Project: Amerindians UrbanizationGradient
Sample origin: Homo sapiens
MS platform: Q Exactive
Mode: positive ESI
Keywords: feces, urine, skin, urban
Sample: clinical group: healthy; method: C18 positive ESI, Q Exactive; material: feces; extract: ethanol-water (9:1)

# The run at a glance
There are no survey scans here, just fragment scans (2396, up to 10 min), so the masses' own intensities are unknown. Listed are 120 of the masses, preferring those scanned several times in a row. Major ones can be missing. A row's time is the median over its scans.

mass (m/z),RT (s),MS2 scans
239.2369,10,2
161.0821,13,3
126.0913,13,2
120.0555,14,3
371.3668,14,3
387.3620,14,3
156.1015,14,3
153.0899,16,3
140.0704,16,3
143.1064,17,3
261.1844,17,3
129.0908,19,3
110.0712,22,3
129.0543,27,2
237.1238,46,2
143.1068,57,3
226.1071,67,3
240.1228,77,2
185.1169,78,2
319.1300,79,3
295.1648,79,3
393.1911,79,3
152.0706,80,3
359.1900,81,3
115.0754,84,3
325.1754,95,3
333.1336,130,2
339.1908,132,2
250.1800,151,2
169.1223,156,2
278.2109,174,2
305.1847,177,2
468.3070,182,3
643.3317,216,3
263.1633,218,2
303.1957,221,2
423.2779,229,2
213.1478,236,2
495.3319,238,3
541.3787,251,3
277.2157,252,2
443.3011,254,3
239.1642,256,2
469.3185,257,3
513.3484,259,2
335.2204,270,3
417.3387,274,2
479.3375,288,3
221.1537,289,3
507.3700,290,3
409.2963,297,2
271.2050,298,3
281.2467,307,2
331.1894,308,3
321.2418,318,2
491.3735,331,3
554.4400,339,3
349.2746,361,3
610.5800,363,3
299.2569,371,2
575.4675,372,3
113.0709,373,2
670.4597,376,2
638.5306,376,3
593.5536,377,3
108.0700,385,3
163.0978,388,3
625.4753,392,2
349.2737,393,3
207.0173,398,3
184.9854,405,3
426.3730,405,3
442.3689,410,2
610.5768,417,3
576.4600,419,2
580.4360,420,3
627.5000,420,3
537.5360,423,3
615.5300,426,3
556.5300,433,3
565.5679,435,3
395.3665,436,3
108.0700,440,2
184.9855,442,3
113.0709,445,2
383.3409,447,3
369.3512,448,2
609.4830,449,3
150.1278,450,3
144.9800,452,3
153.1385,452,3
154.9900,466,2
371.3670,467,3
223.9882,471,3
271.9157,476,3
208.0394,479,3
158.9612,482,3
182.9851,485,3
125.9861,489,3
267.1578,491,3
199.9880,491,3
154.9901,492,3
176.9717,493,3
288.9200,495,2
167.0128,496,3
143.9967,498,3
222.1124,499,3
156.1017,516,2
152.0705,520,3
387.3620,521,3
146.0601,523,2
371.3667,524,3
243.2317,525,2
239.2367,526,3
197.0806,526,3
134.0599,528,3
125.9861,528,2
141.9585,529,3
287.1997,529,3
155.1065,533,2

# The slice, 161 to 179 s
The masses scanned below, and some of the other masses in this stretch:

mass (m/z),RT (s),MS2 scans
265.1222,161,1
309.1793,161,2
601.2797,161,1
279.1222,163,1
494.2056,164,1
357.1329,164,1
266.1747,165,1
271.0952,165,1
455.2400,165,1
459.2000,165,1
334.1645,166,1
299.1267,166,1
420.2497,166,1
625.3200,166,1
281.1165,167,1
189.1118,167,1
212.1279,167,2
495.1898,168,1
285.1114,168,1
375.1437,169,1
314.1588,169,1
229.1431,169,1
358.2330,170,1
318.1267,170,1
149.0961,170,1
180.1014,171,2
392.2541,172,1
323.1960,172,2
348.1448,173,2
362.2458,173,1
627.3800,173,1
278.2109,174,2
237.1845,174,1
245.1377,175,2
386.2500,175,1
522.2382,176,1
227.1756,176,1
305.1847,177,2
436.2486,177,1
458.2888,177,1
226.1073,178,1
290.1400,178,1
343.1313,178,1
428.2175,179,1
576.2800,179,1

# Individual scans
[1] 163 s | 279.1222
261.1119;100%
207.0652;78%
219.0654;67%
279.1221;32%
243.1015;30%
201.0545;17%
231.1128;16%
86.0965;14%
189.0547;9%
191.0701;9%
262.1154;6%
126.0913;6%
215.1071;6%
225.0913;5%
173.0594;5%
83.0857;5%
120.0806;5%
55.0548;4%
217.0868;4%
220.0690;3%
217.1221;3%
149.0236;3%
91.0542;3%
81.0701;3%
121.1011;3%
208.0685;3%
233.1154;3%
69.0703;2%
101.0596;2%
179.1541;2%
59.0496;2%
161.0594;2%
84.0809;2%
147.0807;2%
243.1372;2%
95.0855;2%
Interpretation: Mass differences fit H2O to 261.1119, 2 H2O to 243.1015. Low-mass fragments fit 86.0965 C5H12N+, 83.0857 C6H11+. Formula: undetermined. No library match.

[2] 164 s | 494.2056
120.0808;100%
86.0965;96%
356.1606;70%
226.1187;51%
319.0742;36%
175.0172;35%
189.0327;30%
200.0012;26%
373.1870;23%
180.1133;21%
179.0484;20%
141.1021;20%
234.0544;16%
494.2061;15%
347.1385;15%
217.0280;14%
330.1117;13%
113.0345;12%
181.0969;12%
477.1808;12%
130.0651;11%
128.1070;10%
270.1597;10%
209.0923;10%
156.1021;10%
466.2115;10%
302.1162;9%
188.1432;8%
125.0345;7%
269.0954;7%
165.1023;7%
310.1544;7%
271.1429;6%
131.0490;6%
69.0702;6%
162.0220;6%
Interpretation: Ion C22H32N5O6S+, likely [M+H]+ of C22H31N5O6S; structure open. Estimated probability 0.80.
Peaks:
  69.0702 C5H9+
  86.0965 C5H12N+
  113.0345 C4H5N2O2+
  120.0808 C8H10N+
  125.0345 C5H5N2O2+
  128.1070 C7H14NO+
  130.0651 C9H8N+
  131.0490 C9H7O+
  141.1021 C7H13N2O+
  156.1021 C8H14NO2+
  162.0220 C5H8NO3S+
  165.1023 C9H13N2O+
  180.1133 C9H14N3O+
  181.0969 C9H13N2O2+
  188.1432 C13H18N+
  209.0923 C10H13N2O3+
  226.1187 C10H16N3O3+
  319.0742 C15H15N2O4S+
  373.1870 C19H25N4O4+
  466.2115 C21H32N5O5S+
  477.1808 C22H29N4O6S+
  494.2061 C22H32N5O6S+ (precursor)

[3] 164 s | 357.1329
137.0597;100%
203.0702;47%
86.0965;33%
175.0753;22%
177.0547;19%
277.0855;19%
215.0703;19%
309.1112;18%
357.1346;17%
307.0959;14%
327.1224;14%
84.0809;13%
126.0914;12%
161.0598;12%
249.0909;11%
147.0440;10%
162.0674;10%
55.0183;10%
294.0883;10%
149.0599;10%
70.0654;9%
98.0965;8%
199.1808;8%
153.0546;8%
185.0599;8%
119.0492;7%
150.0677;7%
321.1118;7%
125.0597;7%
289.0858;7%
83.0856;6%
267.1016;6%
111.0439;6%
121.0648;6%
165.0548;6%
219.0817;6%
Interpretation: Mass differences fit CH2O to 327.1224. Low-mass fragments fit 98.0965 C6H12N+, 86.0965 C5H12N+, 84.0809 C5H10N+, 83.0856 C6H11+, 70.0654 C4H8N+, 55.0183 C3H3O+. Formula: undetermined. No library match.

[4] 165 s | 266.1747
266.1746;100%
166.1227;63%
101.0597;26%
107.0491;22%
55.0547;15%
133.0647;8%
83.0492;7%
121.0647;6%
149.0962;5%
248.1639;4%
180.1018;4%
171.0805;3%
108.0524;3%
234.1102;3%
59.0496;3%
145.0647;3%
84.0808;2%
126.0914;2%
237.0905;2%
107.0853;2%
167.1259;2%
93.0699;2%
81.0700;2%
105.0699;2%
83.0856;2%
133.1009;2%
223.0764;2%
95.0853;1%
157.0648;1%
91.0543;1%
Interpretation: Composition C15H24NO3+; not identified further. Estimated probability 0.98.
Peaks:
  55.0547 C4H7+
  59.0496 C3H7O+
  83.0492 C5H7O+
  101.0597 C5H9O2+
  107.0491 C7H7O+
  121.0647 C8H9O+
  133.0647 C9H9O+
  145.0647 C10H9O+
  149.0962 C10H13O+
  166.1227 C10H16NO+
  171.0805 C12H11O+
  180.1018 C10H14NO2+
  248.1639 C15H22NO2+
  266.1746 C15H24NO3+ (precursor)

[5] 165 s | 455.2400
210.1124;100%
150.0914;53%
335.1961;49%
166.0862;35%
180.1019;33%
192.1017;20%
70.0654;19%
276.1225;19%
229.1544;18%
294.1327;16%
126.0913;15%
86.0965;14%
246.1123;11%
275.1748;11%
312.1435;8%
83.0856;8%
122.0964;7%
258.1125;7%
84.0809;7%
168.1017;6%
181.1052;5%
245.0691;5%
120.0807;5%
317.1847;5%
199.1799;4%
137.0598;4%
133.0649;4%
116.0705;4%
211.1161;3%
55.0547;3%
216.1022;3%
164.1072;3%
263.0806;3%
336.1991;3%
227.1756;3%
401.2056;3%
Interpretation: Mass differences fit C6H12O6 to 275.1748. Low-mass fragments fit 122.0964 C8H12N+, 86.0965 C5H12N+, 84.0809 C5H10N+, 83.0856 C6H11+, 70.0654 C4H8N+. Formula: undetermined. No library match.

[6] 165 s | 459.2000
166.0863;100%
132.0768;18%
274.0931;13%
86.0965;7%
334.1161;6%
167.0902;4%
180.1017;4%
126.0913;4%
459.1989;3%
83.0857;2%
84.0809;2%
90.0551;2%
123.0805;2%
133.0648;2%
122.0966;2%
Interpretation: Low-mass fragments fit 86.0965 C5H12N+. Formula: undetermined. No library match.

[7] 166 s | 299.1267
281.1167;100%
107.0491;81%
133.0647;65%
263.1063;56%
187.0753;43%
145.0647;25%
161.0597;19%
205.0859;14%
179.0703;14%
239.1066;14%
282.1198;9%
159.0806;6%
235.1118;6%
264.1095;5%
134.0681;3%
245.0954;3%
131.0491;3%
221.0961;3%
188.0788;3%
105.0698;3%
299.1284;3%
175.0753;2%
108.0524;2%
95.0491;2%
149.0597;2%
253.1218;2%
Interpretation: Putatively Enterolactone (C18H18O4, [M+H]+): O=C1OCC(Cc2cccc(O)c2)C1Cc1cccc(O)c1 No standard was run, so an isomer is possible.
Peaks:
  107.0491 C7H7O+ from *Cc1cccc(O)c1
  133.0647 C9H9O+
  145.0647 C10H9O+
  149.0597 C9H9O2+
  159.0806 C11H11O+
  161.0597 C10H9O2+
  179.0703 C10H11O3+
  187.0753 C12H11O2+
  205.0859 C12H13O3+
  235.1118 C17H15O+
  239.1066 C16H15O2+
  253.1218 C17H17O2+
  263.1063 C18H15O2+
  281.1167 C18H17O3+
  299.1284 C18H19O4+ (precursor)

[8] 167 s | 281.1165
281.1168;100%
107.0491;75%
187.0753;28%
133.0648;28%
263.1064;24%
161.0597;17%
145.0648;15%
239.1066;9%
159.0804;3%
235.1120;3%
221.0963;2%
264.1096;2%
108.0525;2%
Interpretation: Elutes with scan 7, and the two masses fit one molecule, C18H18O4, as [M+H]+ there and [M+H-H2O]+ here. The ion is then C18H17O3+.
Peaks:
  107.0491 C7H7O+
  133.0648 C9H9O+
  145.0648 C10H9O+
  159.0804 C11H11O+
  161.0597 C10H9O2+
  187.0753 C12H11O2+
  239.1066 C16H15O2+
  263.1064 C18H15O2+
  281.1168 C18H17O3+ (precursor)

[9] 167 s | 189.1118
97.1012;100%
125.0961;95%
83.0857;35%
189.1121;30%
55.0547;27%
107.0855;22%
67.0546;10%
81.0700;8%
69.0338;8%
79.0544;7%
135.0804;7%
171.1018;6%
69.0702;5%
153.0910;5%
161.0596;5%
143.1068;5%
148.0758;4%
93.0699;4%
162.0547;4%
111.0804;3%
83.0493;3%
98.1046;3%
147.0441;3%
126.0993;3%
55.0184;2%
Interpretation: Ion C9H17O4+, likely [M+H]+ of C9H16O4; structure open. Estimated probability 0.98. Likely class: Fatty Acyls.
Ranked candidates for C9H16O4 [M+H]+:
  Azelaic acid, O=C(O)CCCCCCCC(=O)O, p=0.43
  3-ethylheptanedioic acid, CCC(CCCC(=O)O)CC(=O)O, p=0.03
  3,4-dimethylheptanedioic acid, CC(CCC(=O)O)C(C)CC(=O)O, p=0.03
  none of these, p=0.51
Peaks:
  55.0547 C4H7+
  67.0546 C5H7+
  69.0338 C4H5O+
  69.0702 C5H9+
  79.0544 C6H7+
  81.0700 C6H9+
  83.0857 C6H11+
  93.0699 C7H9+
  97.1012 C7H13+
  107.0855 C8H11+
  125.0961 C8H13O+
  135.0804 C9H11O+
  143.1068 C8H15O2+
  153.0910 C9H13O2+
  171.1018 C9H15O3+
  189.1121 C9H17O4+ (precursor)

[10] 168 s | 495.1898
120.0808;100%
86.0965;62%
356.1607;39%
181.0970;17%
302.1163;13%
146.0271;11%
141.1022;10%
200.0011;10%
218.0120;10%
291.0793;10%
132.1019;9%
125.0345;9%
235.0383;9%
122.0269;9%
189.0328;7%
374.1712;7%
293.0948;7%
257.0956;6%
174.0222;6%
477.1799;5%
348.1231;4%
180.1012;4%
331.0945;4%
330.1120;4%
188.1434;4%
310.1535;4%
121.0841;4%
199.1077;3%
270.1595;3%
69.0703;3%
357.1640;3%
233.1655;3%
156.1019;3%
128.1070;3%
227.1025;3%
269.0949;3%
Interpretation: Tentative composition C22H31N4O7S+. Estimated probability 0.55.
Peaks:
  86.0965 C5H12N+
  120.0808 C8H10N+
  122.0269 C3H8NO2S+
  125.0345 C5H5N2O2+
  132.1019 C6H14NO2+
  141.1022 C7H13N2O+
  146.0271 C5H8NO2S+
  174.0222 C6H8NO3S+
  180.1012 C10H14NO2+
  181.0970 C9H13N2O2+
  200.0011 C7H6NO4S+
  218.0120 C7H8NO5S+
  291.0793 C14H15N2O3S+
  293.0948 C14H17N2O3S+
  356.1607 C19H22N3O4+
  374.1712 C19H24N3O5+
  477.1799 C22H29N4O6S+

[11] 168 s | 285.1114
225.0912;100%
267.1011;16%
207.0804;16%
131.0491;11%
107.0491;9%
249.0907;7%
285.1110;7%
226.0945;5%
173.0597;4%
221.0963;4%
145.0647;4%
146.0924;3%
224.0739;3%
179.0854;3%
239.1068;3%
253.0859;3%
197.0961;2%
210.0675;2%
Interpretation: Composition C17H17O4+; not identified further. Estimated probability 1.00.
Peaks:
  107.0491 C7H7O+
  131.0491 C9H7O+
  173.0597 C11H9O2+
  207.0804 C15H11O+
  221.0963 C16H13O+
  225.0912 C15H13O2+
  249.0907 C17H13O2+
  267.1011 C17H15O3+
  285.1110 C17H17O4+ (precursor)

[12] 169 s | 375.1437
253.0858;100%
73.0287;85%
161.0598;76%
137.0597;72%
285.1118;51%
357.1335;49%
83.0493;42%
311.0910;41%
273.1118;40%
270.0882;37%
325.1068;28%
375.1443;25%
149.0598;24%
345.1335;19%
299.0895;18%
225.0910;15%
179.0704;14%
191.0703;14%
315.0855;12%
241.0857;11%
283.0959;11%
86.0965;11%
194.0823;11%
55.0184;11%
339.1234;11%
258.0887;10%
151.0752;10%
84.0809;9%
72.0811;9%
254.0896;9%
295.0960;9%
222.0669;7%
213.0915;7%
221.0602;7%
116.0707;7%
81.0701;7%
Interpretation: Level 4: C20H23O7+.
Peaks:
  55.0184 C3H3O+
  73.0287 C3H5O2+
  81.0701 C6H9+
  83.0493 C5H7O+
  137.0597 C8H9O2+
  149.0598 C9H9O2+
  151.0752 C9H11O2+
  161.0598 C10H9O2+
  179.0704 C10H11O3+
  191.0703 C11H11O3+
  213.0915 C14H13O2+
  225.0910 C15H13O2+
  241.0857 C15H13O3+
  253.0858 C16H13O3+
  258.0887 C15H14O4+•
  270.0882 C16H14O4+•
  273.1118 C16H17O4+
  283.0959 C17H15O4+
  285.1118 C17H17O4+
  295.0960 C18H15O4+
  299.0895 C17H15O5+
  311.0910 C18H15O5+
  315.0855 C17H15O6+
  325.1068 C19H17O5+
  339.1234 C20H19O5+
  345.1335 C19H21O6+
  357.1335 C20H21O6+
  375.1443 C20H23O7+ (precursor)

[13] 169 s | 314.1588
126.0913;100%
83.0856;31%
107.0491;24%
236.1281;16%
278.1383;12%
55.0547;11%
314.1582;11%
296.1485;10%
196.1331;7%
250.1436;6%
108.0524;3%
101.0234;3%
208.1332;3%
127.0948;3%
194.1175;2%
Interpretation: Composition C15H24NO6+; not identified further. Estimated probability 0.97. Likely class: Carboxylic acids and derivatives.
Peaks:
  55.0547 C4H7+
  83.0856 C6H11+
  107.0491 C7H7O+
  126.0913 C7H12NO+
  196.1331 C11H18NO2+
  236.1281 C13H18NO3+
  250.1436 C14H20NO3+
  278.1383 C15H20NO4+
  296.1485 C15H22NO5+
  314.1582 C15H24NO6+ (precursor)

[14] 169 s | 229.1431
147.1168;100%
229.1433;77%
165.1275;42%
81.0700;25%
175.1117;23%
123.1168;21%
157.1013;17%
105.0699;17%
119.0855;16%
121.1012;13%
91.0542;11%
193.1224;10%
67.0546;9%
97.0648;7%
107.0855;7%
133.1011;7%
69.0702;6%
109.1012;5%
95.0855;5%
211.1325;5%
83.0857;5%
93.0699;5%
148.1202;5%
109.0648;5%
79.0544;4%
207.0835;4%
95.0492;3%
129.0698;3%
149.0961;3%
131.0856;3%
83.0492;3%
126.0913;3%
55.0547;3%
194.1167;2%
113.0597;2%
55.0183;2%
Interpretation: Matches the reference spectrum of FA 12:2;O2: C12H20O4, ion [M+H]+. Belongs to fatty acid.
Peaks:
  55.0183 C3H3O+
  55.0547 C4H7+
  67.0546 C5H7+
  69.0702 C5H9+
  79.0544 C6H7+
  81.0700 C6H9+
  83.0492 C5H7O+
  83.0857 C6H11+
  91.0542 C7H7+
  93.0699 C7H9+
  95.0492 C6H7O+
  95.0855 C7H11+
  97.0648 C6H9O+
  105.0699 C8H9+
  107.0855 C8H11+
  109.0648 C7H9O+
  109.1012 C8H13+
  113.0597 C6H9O2+
  119.0855 C9H11+
  123.1168 C9H15+
  129.0698 C10H9+
  133.1011 C10H13+
  147.1168 C11H15+
  157.1013 C12H13+
  165.1275 C11H17O+
  175.1117 C12H15O+
  193.1224 C12H17O2+
  229.1433 C12H21O4+ (precursor)

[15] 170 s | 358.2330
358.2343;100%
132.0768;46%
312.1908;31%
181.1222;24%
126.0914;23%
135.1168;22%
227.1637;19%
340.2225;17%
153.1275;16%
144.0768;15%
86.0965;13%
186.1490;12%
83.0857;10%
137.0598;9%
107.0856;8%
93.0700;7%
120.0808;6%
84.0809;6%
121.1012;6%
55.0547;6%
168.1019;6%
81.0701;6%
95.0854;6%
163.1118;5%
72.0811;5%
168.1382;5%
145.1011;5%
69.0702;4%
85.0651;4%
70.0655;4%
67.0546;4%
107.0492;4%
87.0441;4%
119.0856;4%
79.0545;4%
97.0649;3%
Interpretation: Tentative composition C17H32N3O5+. Estimated probability 0.80.
Peaks:
  55.0547 C4H7+
  67.0546 C5H7+
  69.0702 C5H9+
  70.0655 C4H8N+
  72.0811 C4H10N+
  79.0545 C6H7+
  81.0701 C6H9+
  83.0857 C6H11+
  84.0809 C5H10N+
  85.0651 C5H9O+
  86.0965 C5H12N+
  87.0441 C4H7O2+
  93.0700 C7H9+
  95.0854 C7H11+
  97.0649 C6H9O+
  107.0492 C7H7O+
  107.0856 C8H11+
  119.0856 C9H11+
  120.0808 C8H10N+
  126.0914 C7H12NO+
  132.0768 C4H10N3O2+
  135.1168 C10H15+
  137.0598 C8H9O2+
  144.0768 C5H10N3O2+
  145.1011 C11H13+
  153.1275 C10H17O+
  163.1118 C11H15O+
  168.1019 C9H14NO2+
  168.1382 C10H18NO+
  181.1222 C11H17O2+
  186.1490 C10H20NO2+
  227.1637 C13H23O3+
  312.1908 C15H26N3O4+
  340.2225 C17H30N3O4+
  358.2343 C17H32N3O5+ (precursor)

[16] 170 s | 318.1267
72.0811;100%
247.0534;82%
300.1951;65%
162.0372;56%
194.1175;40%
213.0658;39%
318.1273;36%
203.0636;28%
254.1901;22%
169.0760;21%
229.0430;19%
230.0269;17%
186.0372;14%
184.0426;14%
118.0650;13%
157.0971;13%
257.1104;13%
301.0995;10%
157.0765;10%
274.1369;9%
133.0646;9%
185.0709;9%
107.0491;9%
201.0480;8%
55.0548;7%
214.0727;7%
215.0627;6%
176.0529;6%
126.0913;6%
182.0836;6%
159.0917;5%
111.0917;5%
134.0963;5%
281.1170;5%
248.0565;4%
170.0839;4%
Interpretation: Ion C16H20N3O2S+, likely [M+H]+ of C16H19N3O2S; structure open. Estimated probability 0.80.
Peaks:
  55.0548 C4H7+
  72.0811 C4H10N+
  107.0491 C7H7O+
  111.0917 C6H11N2+
  118.0650 C8H8N+
  126.0913 C7H12NO+
  133.0646 C9H9O+
  134.0963 C9H12N+
  157.0765 C10H9N2+
  157.0971 C7H13N2O2+
  159.0917 C10H11N2+
  162.0372 C9H8NS+
  169.0760 C11H9N2+
  176.0529 C10H10NS+
  184.0426 C8H10NO2S+
  185.0709 C11H9N2O+
  186.0372 C11H8NS+
  194.1175 C11H16NO2+
  201.0480 C11H9N2S+
  203.0636 C11H11N2S+
  213.0658 C12H9N2O2+
  215.0627 C12H11N2S+
  229.0430 C12H9N2OS+
  230.0269 C12H8NO2S+
  247.0534 C12H11N2O2S+
  257.1104 C15H17N2S+
  274.1369 C15H20N3S+
  301.0995 C16H17N2O2S+
  318.1273 C16H20N3O2S+ (precursor)

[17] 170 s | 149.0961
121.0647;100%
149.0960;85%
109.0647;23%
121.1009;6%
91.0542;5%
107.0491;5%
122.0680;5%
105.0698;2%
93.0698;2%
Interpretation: Composition C10H13O+; not identified further. Estimated probability 1.00.
Peaks:
  91.0542 C7H7+
  107.0491 C7H7O+
  109.0647 C7H9O+
  121.0647 C8H9O+
  149.0960 C10H13O+ (precursor)

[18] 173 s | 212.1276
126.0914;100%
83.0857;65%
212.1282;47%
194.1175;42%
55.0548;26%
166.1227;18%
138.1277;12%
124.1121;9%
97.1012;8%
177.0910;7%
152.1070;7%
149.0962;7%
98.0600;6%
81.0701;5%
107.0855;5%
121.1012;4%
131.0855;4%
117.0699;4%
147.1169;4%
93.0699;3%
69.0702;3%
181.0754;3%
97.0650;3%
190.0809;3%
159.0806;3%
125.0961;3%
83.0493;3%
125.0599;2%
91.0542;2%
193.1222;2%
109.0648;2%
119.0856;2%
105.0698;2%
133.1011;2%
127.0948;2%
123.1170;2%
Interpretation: Composition C11H18NO3+; not identified further. Estimated probability 1.00.
Peaks:
  55.0548 C4H7+
  81.0701 C6H9+
  83.0857 C6H11+
  97.1012 C7H13+
  98.0600 C5H8NO+
  107.0855 C8H11+
  124.1121 C8H14N+
  126.0914 C7H12NO+
  131.0855 C10H11+
  138.1277 C9H16N+
  149.0962 C10H13O+
  152.1070 C9H14NO+
  166.1227 C10H16NO+
  177.0910 C11H13O2+
  194.1175 C11H16NO2+
  212.1282 C11H18NO3+ (precursor)

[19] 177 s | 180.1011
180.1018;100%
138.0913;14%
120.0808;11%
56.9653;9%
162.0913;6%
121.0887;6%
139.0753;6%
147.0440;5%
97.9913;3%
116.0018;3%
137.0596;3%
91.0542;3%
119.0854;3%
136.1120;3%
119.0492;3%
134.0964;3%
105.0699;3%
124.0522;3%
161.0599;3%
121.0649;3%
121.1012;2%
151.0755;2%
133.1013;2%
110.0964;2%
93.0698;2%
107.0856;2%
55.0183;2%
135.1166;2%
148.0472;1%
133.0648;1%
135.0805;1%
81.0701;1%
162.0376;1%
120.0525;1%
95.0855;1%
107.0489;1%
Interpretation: Composition C10H14NO2+; not identified further. Estimated probability 0.99.
Peaks:
  55.0183 C3H3O+
  81.0701 C6H9+
  91.0542 C7H7+
  93.0698 C7H9+
  95.0855 C7H11+
  105.0699 C8H9+
  107.0489 C7H7O+
  107.0856 C8H11+
  110.0964 C7H12N+
  119.0492 C8H7O+
  119.0854 C9H11+
  120.0808 C8H10N+
  121.0649 C8H9O+
  124.0522 C7H8O2+•
  133.0648 C9H9O+
  134.0964 C9H12N+
  135.0805 C9H11O+
  136.1120 C9H14N+
  137.0596 C8H9O2+
  138.0913 C8H12NO+
  139.0753 C8H11O2+
  151.0755 C9H11O2+
  162.0913 C10H12NO+
  180.1018 C10H14NO2+ (precursor)

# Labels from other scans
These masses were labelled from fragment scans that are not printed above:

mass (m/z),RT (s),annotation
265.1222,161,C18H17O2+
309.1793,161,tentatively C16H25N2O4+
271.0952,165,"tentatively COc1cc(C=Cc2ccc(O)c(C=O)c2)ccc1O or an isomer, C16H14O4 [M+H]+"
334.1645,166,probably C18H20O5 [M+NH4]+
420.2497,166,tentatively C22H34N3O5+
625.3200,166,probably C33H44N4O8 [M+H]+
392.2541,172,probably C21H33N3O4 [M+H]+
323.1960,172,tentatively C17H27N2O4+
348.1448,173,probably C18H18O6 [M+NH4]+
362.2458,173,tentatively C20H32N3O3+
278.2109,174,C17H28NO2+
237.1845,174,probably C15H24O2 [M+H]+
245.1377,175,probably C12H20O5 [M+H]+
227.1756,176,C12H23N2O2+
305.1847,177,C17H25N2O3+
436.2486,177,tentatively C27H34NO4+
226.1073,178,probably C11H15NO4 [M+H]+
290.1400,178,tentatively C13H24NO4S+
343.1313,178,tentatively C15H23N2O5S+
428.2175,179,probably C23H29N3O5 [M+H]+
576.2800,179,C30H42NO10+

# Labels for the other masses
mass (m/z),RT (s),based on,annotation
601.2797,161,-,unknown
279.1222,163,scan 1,unknown
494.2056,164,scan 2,probably C22H31N5O6S [M+H]+
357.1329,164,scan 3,unknown
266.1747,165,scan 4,C15H24NO3+
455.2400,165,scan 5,unknown
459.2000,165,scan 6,unknown
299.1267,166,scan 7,"putatively Enterolactone, C18H18O4 [M+H]+"
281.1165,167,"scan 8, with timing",probably [M+H-H2O]+ of the molecule that gives 299.1267 (putatively Enterolactone)
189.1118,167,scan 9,probably C9H16O4 [M+H]+
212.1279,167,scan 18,C11H18NO3+
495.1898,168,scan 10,tentatively C22H31N4O7S+
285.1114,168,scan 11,C17H17O4+
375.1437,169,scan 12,C20H23O7+
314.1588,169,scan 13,C15H24NO6+
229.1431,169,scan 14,"putatively FA 12:2;O2, C12H20O4 [M+H]+"
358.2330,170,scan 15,tentatively C17H32N3O5+
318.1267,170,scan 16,probably C16H19N3O2S [M+H]+
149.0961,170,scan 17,C10H13O+
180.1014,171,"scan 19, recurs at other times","C10H14NO2+ (perhaps background, or a peak's tail)"
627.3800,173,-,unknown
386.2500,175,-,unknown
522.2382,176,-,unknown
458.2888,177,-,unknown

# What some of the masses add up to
- At 166 s, 2 masses probably come from one molecule, putatively Enterolactone (C18H18O4): 299.1267 [M+H]+ and 281.1165 [M+H-H2O]+.